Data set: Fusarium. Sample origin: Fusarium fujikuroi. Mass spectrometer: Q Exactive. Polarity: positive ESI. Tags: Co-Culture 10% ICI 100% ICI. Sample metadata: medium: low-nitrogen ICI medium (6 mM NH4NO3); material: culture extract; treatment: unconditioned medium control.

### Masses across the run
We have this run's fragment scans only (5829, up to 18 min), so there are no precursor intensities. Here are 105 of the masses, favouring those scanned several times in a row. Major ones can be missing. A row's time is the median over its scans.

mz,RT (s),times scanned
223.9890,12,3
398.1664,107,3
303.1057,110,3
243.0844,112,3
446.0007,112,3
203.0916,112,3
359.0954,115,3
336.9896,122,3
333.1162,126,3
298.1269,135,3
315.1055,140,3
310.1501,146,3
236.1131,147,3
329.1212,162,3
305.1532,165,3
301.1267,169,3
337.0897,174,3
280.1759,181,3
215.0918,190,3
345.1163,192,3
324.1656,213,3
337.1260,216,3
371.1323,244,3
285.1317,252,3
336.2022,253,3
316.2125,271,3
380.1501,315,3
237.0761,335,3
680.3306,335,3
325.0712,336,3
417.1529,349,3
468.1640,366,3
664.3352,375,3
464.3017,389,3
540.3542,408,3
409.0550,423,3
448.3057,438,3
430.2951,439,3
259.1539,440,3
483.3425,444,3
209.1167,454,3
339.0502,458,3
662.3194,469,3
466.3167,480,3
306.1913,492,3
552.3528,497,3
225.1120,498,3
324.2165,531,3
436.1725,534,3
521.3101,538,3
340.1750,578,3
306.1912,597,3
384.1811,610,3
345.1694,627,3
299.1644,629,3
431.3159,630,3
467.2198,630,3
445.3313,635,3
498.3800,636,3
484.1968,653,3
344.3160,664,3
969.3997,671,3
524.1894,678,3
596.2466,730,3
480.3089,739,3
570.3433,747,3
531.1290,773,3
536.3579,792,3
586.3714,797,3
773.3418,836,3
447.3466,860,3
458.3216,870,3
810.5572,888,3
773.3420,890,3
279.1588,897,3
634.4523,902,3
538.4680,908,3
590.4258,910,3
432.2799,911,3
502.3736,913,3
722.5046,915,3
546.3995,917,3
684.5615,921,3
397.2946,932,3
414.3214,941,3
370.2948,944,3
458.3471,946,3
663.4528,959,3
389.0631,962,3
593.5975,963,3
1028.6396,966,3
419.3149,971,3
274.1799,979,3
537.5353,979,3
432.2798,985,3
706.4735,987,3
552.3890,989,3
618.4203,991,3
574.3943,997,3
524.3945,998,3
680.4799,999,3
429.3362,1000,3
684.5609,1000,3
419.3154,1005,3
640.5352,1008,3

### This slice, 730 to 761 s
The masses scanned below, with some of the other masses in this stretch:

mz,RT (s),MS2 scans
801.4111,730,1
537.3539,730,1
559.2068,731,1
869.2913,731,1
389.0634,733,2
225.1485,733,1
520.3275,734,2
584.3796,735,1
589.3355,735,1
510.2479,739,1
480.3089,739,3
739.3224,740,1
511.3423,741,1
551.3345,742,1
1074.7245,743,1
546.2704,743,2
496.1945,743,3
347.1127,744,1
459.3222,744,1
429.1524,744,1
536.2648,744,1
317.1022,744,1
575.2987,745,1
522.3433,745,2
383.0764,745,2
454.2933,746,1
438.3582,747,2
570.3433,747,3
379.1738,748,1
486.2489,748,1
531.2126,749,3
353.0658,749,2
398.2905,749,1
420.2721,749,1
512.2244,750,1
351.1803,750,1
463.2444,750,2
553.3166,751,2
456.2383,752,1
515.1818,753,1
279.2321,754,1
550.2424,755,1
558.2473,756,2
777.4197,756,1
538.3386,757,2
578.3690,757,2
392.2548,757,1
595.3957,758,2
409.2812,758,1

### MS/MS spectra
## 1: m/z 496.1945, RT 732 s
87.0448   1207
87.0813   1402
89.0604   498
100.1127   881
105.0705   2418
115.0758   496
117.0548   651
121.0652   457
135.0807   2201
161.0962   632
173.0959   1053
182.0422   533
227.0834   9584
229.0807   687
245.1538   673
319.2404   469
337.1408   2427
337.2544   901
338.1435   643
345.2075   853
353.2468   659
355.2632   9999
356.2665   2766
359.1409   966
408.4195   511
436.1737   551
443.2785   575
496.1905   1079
Tentative composition C25H31NNaO8+. Another ion of the same compound would help confirm this.
Assigned peaks:
- 87.0448 C4H7O2+
- 87.0813 C5H11O+
- 89.0604 C4H9O2+
- 100.1127 C6H14N+
- 105.0705 C8H9+
- 115.0758 C6H11O2+
- 117.0548 C5H9O3+
- 121.0652 C8H9O+
- 135.0807 C9H11O+
- 161.0962 C11H13O+
- 173.0959 C12H13O+
- 182.0422 C6H9NNaO4+
- 245.1538 C16H21O2+
- 337.1408 C19H22NaO4+ loss of C6H9NO4
- 345.2075 C21H29O4+ loss of C4H2NNaO4
- 436.1737 C23H27NNaO6+ loss of C2H4O2
- 496.1905 C25H31NNaO8+ precursor

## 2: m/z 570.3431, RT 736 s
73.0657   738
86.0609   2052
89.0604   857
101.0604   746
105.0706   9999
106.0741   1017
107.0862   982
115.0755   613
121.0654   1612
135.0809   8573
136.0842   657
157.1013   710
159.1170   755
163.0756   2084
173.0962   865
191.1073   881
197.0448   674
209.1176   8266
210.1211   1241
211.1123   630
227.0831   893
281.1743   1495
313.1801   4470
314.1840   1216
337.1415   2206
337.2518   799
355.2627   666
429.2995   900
Low-mass fragments fit 159.1170 C12H15+, 157.1013 C12H13+, 135.0809 C9H11O+, 121.0654 C8H9O+, 107.0862 C8H11+, 105.0706 C8H9+, 101.0604 C5H9O2+, 89.0604 C4H9O2+, 86.0609 C4H8NO+, 73.0657 C4H9O+.

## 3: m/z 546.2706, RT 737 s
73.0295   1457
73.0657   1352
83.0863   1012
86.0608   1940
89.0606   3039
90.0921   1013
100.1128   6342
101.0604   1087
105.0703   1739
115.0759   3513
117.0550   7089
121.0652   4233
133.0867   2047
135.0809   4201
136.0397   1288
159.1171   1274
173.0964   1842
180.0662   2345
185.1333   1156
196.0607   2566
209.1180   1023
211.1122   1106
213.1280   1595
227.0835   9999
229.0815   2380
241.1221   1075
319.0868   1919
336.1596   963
Tentative composition C29H40NO9+.
Assigned peaks:
- 73.0295 C3H5O2+
- 73.0657 C4H9O+
- 83.0863 C6H11+
- 86.0608 C4H8NO+
- 89.0606 C4H9O2+
- 90.0921 C4H12NO+
- 100.1128 C6H14N+
- 101.0604 C5H9O2+
- 105.0703 C8H9+
- 115.0759 C6H11O2+
- 117.0550 C5H9O3+
- 121.0652 C8H9O+
- 133.0867 C6H13O3+
- 135.0809 C9H11O+
- 136.0397 C7H6NO2+
- 159.1171 C12H15+
- 173.0964 C12H13O+
- 180.0662 C9H10NO3+
- 185.1333 C14H17+
- 196.0607 C9H10NO4+
- 209.1180 C12H17O3+
- 211.1122 C15H15O+
- 213.1280 C15H17O+
- 241.1221 C16H17O2+
- 336.1596 C21H22NO3+

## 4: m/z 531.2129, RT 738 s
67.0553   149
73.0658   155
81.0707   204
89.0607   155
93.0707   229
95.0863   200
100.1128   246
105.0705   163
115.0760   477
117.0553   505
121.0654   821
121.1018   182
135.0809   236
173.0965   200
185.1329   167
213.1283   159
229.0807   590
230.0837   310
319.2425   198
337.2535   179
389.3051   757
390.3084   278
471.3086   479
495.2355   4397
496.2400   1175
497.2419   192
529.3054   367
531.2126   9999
Likely formula C27H37ClO7 ([M+Na]+, ion C27H37ClNaO7+). Another ion of the same compound would help confirm this.
Assigned peaks:
- 81.0707 C6H9+
- 93.0707 C7H9+
- 95.0863 C7H11+
- 115.0760 C6H11O2+
- 117.0553 C5H9O3+
- 121.0654 C8H9O+
- 121.1018 C9H13+
- 135.0809 C9H11O+
- 173.0965 C12H13O+
- 319.2425 C24H31+
- 337.2535 C24H33O+ loss of C3H4ClNaO6
- 495.2355 C27H36NaO7+ loss of HCl
- 531.2126 C27H37ClNaO7+ precursor

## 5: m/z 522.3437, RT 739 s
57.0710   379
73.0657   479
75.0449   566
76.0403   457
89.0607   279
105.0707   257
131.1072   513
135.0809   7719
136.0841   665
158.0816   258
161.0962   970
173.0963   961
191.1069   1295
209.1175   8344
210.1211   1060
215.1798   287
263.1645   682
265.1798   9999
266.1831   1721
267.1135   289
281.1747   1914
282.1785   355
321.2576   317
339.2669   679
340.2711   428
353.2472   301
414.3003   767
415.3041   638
Low-mass fragments fit 135.0809 C9H11O+, 131.1072 C7H15O2+, 75.0449 C3H7O2+.

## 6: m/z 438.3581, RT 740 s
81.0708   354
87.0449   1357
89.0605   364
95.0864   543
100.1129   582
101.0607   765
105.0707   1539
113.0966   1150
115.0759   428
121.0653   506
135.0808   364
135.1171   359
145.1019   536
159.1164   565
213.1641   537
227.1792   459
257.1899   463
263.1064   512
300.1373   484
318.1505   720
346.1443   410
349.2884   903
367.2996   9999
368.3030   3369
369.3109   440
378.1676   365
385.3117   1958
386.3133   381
Likely formula C26H44O4 ([M+NH4]+, ion C26H48NO4+). Likely class: Steroids and steroid derivatives.
Assigned peaks:
- 87.0449 C4H7O2+
- 95.0864 C7H11+
- 101.0607 C5H9O2+
- 105.0707 C8H9+
- 113.0966 C7H13O+
- 115.0759 C6H11O2+
- 121.0653 C8H9O+
- 145.1019 C11H13+
- 159.1164 C12H15+
- 213.1641 C16H21+
- 227.1792 C17H23+
- 349.2884 C26H37+
- 367.2996 C26H39O+
- 385.3117 C26H41O2+ loss of 2 H2O + NH3
Possible structures for C26H44O4 [M+NH4]+ (probability):
- CCC(=O)CCC(C)C1CCC2C3C(O)CC4CC(O)CCC4(C)C3CC(O)C12C: 26%
- other: 74%

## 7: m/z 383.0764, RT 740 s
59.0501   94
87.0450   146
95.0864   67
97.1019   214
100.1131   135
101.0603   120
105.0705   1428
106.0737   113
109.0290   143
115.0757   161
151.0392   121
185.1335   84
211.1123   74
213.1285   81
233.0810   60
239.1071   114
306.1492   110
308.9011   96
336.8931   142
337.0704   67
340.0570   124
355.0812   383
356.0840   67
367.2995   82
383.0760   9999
Low-mass fragments fit 115.0757 C6H11O2+, 109.0290 C6H5O2+, 105.0705 C8H9+, 101.0603 C5H9O2+, 100.1131 C6H14N+, 97.1019 C7H13+, 87.0450 C4H7O2+.

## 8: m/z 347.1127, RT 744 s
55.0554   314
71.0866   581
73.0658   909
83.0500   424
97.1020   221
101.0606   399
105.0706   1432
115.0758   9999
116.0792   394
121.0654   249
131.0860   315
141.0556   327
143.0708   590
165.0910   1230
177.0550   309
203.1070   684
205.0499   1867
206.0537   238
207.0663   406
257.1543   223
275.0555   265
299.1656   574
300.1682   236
Formula candidates: C18H19O7+ 0.87. Top candidate: [M+H]+ of C18H18O7. Assuming C18H19O7+: fragments: 207.0663 C11H11O4+, 205.0499 C11H9O4+, 203.1070 C13H15O2+, 165.0910 C10H13O2+, 143.0708 C7H11O3+, 115.0758 C6H11O2+, 105.0706 C8H9+, 83.0500 C5H7O+, 73.0658 C4H9O+, 71.0866 C5H11+.

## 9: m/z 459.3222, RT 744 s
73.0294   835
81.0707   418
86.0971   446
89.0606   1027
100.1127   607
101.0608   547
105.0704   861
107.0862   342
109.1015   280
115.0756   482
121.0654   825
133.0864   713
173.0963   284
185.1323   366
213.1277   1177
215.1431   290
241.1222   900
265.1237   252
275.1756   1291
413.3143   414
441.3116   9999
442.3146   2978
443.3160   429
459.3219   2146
C27H43N2O4+ fits the precursor's mass; [M+H]+ of C27H42N2O4. Structure not assigned.
Assigned peaks:
- 73.0294 C3H5O2+
- 81.0707 C6H9+
- 86.0971 C5H12N+
- 100.1127 C6H14N+
- 101.0608 C5H9O2+
- 105.0704 C8H9+
- 115.0756 C6H11O2+
- 121.0654 C8H9O+
- 213.1277 C15H17O+
- 241.1222 C16H17O2+
- 275.1756 C16H23N2O2+ loss of C11H20O2
- 441.3116 C27H41N2O3+ loss of H2O
- 459.3219 C27H43N2O4+ precursor

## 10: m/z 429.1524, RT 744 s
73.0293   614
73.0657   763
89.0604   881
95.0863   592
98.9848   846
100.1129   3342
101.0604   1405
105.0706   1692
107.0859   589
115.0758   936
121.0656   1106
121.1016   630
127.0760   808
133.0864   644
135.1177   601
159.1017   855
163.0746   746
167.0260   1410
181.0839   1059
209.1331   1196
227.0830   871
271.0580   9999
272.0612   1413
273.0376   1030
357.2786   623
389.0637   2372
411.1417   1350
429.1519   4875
Likely formula C21H26O8 ([M+Na]+, ion C21H26NaO8+).
Assigned peaks:
- 73.0293 C3H5O2+
- 73.0657 C4H9O+
- 89.0604 C4H9O2+
- 95.0863 C7H11+
- 101.0604 C5H9O2+
- 105.0706 C8H9+
- 107.0859 C8H11+
- 115.0758 C6H11O2+
- 121.0656 C8H9O+
- 121.1016 C9H13+
- 127.0760 C7H11O2+
- 133.0864 C6H13O3+
- 135.1177 C10H15+
- 159.1017 C8H15O3+
- 181.0839 C8H14NaO3+
- 209.1331 C16H17+
- 271.0580 C13H12NaO5+ loss of C8H14O3
- 273.0376 C12H10NaO6+ loss of C9H16O2
- 411.1417 C21H24NaO7+ loss of H2O
- 429.1519 C21H26NaO8+ precursor

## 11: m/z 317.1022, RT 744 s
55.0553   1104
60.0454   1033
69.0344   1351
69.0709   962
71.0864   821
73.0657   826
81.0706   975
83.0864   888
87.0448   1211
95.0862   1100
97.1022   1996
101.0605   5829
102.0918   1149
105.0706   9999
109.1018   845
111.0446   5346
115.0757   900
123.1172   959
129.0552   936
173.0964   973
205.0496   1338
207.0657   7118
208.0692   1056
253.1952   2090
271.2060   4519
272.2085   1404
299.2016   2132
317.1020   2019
Tentative composition C17H17O6+.
Assigned peaks:
- 55.0553 C4H7+
- 69.0344 C4H5O+
- 69.0709 C5H9+
- 71.0864 C5H11+
- 73.0657 C4H9O+
- 81.0706 C6H9+
- 83.0864 C6H11+
- 87.0448 C4H7O2+
- 95.0862 C7H11+
- 101.0605 C5H9O2+
- 105.0706 C8H9+
- 111.0446 C6H7O2+
- 115.0757 C6H11O2+
- 129.0552 C6H9O3+ loss of C11H8O3
- 173.0964 C12H13O+ loss of C5H4O5
- 205.0496 C11H9O4+ loss of C6H8O2
- 207.0657 C11H11O4+ loss of C6H6O2
- 317.1020 C17H17O6+ precursor

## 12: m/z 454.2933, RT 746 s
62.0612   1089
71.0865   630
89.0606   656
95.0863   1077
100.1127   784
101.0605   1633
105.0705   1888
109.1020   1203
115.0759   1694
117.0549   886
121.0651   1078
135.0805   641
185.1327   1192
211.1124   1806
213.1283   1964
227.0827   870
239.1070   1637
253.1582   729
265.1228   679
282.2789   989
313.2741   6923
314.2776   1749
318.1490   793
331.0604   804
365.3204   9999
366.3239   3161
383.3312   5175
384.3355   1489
Level 3: LPE 16:0 | C21H44NO7P | [M+H]+.
Assigned peaks:
- 62.0612 C2H8NO+
- 71.0865 C5H11+
- 89.0606 C4H9O2+
- 95.0863 C7H11+
- 100.1127 C6H14N+
- 101.0605 C5H9O2+
- 105.0705 C8H9+
- 109.1020 C8H13+
- 115.0759 C6H11O2+
- 117.0549 C5H9O3+
- 121.0651 C8H9O+
- 135.0805 C9H11O+
- 185.1327 C14H17+
- 211.1124 C15H15O+
- 213.1283 C15H17O+
- 227.0827 C11H16O3P+
- 253.1582 C11H26O4P+
- 282.2789 C18H36NO+ loss of C3H9O6P
- 313.2741 C19H37O3+ loss of C2H8NO4P

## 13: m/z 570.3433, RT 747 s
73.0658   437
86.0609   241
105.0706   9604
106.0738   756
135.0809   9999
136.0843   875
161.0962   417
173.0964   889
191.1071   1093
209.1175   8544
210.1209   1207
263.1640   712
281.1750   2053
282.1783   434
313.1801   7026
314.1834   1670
Low-mass fragments fit 135.0809 C9H11O+, 105.0706 C8H9+.

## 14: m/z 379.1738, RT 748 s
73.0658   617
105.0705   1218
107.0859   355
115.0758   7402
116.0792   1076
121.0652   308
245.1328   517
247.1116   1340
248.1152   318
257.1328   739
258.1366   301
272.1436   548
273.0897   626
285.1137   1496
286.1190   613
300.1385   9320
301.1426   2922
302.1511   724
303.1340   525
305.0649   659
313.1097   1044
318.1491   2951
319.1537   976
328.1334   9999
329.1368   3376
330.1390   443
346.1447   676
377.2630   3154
Low-mass fragments fit 115.0758 C6H11O2+, 105.0705 C8H9+, 73.0658 C4H9O+.

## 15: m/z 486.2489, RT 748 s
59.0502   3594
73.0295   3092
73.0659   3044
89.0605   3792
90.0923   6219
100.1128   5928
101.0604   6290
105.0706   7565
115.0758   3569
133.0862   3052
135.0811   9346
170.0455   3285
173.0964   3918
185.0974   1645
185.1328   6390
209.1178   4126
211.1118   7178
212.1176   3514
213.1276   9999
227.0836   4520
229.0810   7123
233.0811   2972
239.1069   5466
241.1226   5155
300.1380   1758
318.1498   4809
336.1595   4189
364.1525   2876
Low-mass fragments fit 135.0811 C9H11O+, 133.0862 C6H13O3+, 115.0758 C6H11O2+, 105.0706 C8H9+, 101.0604 C5H9O2+, 100.1128 C6H14N+, 90.0923 C4H12NO+, 89.0605 C4H9O2+.

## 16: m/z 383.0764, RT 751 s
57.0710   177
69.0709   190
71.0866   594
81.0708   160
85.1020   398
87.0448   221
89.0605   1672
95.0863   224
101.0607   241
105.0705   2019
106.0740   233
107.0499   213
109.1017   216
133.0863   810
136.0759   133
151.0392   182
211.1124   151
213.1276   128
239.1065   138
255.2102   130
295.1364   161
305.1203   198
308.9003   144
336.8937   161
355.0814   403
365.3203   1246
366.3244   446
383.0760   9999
Tentative composition C20H15O8+. Possibly formed in the source.

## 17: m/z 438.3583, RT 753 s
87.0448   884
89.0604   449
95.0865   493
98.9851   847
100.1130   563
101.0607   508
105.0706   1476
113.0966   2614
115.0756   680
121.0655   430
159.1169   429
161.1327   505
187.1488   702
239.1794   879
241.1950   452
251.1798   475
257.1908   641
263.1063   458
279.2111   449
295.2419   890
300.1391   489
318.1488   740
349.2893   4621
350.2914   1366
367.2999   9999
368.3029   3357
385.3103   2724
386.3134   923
Tentatively CCC(=O)CCC(C)C1CCC2C3C(O)CC4CC(O)CCC4(C)C3CC(O)C12C or a related isomer (C26H44O4, [M+NH4]+). Likely class: Steroids and steroid derivatives.
Assigned peaks:
- 87.0448 C4H7O2+
- 95.0865 C7H11+
- 101.0607 C5H9O2+
- 105.0706 C8H9+
- 113.0966 C7H13O+
- 115.0756 C6H11O2+
- 121.0655 C8H9O+
- 159.1169 C12H15+
- 161.1327 C12H17+
- 187.1488 C14H19+
- 239.1794 C18H23+
- 349.2893 C26H37+
- 367.2999 C26H39O+
- 385.3103 C26H41O2+ loss of 2 H2O + NH3
Possible structures for C26H44O4 [M+NH4]+ (probability):
- CCC(=O)CCC(C)C1CCC2C3C(O)CC4CC(O)CCC4(C)C3CC(O)C12C: 26%
- other: 74%

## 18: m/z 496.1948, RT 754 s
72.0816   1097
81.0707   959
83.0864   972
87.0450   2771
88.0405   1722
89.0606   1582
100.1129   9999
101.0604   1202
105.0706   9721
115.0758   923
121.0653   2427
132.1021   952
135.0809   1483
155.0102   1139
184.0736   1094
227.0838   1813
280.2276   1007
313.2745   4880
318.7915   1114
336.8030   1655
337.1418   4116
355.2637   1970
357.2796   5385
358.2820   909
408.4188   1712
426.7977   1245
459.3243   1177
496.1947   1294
Likely formula C25H31NO8 ([M+Na]+, ion C25H31NNaO8+). Another ion of the same compound would help confirm this.
Assigned peaks:
- 72.0816 C4H10N+
- 81.0707 C6H9+
- 83.0864 C6H11+
- 87.0450 C4H7O2+
- 88.0405 C3H6NO2+
- 89.0606 C4H9O2+
- 100.1129 C6H14N+
- 101.0604 C5H9O2+
- 105.0706 C8H9+
- 115.0758 C6H11O2+
- 121.0653 C8H9O+
- 132.1021 C6H14NO2+
- 135.0809 C9H11O+
- 337.1418 C19H22NaO4+ loss of C6H9NO4
- 496.1947 C25H31NNaO8+ precursor

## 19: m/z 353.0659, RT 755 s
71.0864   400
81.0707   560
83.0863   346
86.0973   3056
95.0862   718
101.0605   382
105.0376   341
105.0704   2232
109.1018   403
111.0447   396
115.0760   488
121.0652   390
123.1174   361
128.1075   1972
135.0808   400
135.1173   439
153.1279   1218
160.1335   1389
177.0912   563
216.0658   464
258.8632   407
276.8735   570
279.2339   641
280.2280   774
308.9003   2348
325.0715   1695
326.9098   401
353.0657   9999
Precursor loses CO to 325.0715. Low-mass fragments fit 135.1173 C10H15+, 135.0808 C9H11O+, 128.1075 C7H14NO+, 123.1174 C9H15+, 121.0652 C8H9O+, 115.0760 C6H11O2+, 111.0447 C6H7O2+, 109.1018 C8H13+, 105.0704 C8H9+, 101.0605 C5H9O2+, 95.0862 C7H11+, 86.0973 C5H12N+, 83.0863 C6H11+, 81.0707 C6H9+, 71.0864 C5H11+.

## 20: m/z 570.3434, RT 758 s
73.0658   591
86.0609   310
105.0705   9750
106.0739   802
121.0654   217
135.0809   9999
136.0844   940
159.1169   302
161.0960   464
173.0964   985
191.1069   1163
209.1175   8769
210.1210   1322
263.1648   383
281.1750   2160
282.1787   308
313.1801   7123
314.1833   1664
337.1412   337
Low-mass fragments fit 135.0809 C9H11O+, 105.0705 C8H9+, 73.0658 C4H9O+.

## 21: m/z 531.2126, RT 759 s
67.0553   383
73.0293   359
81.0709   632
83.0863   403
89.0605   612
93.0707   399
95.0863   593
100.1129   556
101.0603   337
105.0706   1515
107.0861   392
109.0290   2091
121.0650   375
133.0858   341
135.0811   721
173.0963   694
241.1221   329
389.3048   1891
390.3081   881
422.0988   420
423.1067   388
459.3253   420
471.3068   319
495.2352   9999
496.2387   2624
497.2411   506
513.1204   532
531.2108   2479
Low-mass fragments fit 135.0811 C9H11O+, 109.0290 C6H5O2+, 105.0706 C8H9+, 100.1129 C6H14N+, 95.0863 C7H11+, 89.0605 C4H9O2+, 81.0709 C6H9+.

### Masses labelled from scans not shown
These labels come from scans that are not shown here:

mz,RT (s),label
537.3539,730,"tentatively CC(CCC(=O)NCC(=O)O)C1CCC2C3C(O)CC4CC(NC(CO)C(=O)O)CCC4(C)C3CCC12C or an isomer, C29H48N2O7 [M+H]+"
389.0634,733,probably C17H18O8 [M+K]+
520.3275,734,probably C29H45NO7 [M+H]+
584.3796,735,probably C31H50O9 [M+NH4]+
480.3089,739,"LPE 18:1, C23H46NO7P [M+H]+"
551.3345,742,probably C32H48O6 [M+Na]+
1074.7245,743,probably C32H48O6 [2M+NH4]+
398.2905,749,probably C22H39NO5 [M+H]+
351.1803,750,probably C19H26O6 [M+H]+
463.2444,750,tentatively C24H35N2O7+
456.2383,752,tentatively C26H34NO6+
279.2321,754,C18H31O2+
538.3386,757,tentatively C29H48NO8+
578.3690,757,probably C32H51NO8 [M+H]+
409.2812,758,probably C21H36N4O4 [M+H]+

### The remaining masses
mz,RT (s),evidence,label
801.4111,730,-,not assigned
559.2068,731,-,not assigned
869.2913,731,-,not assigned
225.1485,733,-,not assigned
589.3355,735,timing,probably [M+Na]+ of the molecule that gives 584.3796 (C31H50O9)
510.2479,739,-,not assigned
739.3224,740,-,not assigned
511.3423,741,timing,probably [M+H-H2O]+ of the molecule that gives 1074.7245 (C32H48O6)
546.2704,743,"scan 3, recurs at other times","tentatively C29H40NO9+ (perhaps background, or a peak's tail)"
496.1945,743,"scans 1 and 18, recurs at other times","probably C25H31NO8 [M+Na]+ (perhaps background, or a peak's tail)"
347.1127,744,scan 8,not assigned
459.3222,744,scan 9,probably C27H42N2O4 [M+H]+
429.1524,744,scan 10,probably C21H26O8 [M+Na]+
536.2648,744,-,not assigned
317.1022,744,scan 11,tentatively C17H17O6+
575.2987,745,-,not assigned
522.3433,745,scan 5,not assigned
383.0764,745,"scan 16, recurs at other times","tentatively C20H15O8+ (perhaps background, or a peak's tail)"
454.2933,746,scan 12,"LPE 16:0, C21H44NO7P [M+H]+"
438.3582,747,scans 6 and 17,"tentatively CCC(=O)CCC(C)C1CCC2C3C(O)CC4CC(O)CCC4(C)C3CC(O)C12C or an isomer, C26H44O4 [M+NH4]+"
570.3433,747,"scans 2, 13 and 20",not assigned
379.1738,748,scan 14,not assigned
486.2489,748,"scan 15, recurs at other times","not assigned (perhaps background, or a peak's tail)"
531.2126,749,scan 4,probably C27H37ClO7 [M+Na]+
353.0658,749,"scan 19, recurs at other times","not assigned (perhaps background, or a peak's tail)"
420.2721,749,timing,probably [M+Na]+ of the molecule that gives 398.2905 (C22H39NO5)
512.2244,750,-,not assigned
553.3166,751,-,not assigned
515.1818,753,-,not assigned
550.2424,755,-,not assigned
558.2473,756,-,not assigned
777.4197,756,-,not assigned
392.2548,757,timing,probably [M+H-NH3]+ of the molecule that gives 409.2812 (C21H36N4O4)
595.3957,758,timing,probably [M+NH4]+ of the molecule that gives 578.3690 (C32H51NO8)

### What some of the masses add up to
- At 735 s, 2 masses probably come from one molecule, C31H50O9: 584.3796 [M+NH4]+ and 589.3355 [M+Na]+.
- At 743 s, 2 masses probably come from one molecule, C32H48O6: 1074.7245 [2M+NH4]+ and 511.3423 [M+H-H2O]+.
- At 749 s, 2 masses probably come from one molecule, C22H39NO5: 398.2905 [M+H]+ and 420.2721 [M+Na]+.
- At 757 s, 2 masses probably come from one molecule, C32H51NO8: 578.3690 [M+H]+ and 595.3957 [M+NH4]+.
- At 758 s, 2 masses probably come from one molecule, C21H36N4O4: 409.2812 [M+H]+ and 392.2548 [M+H-NH3]+.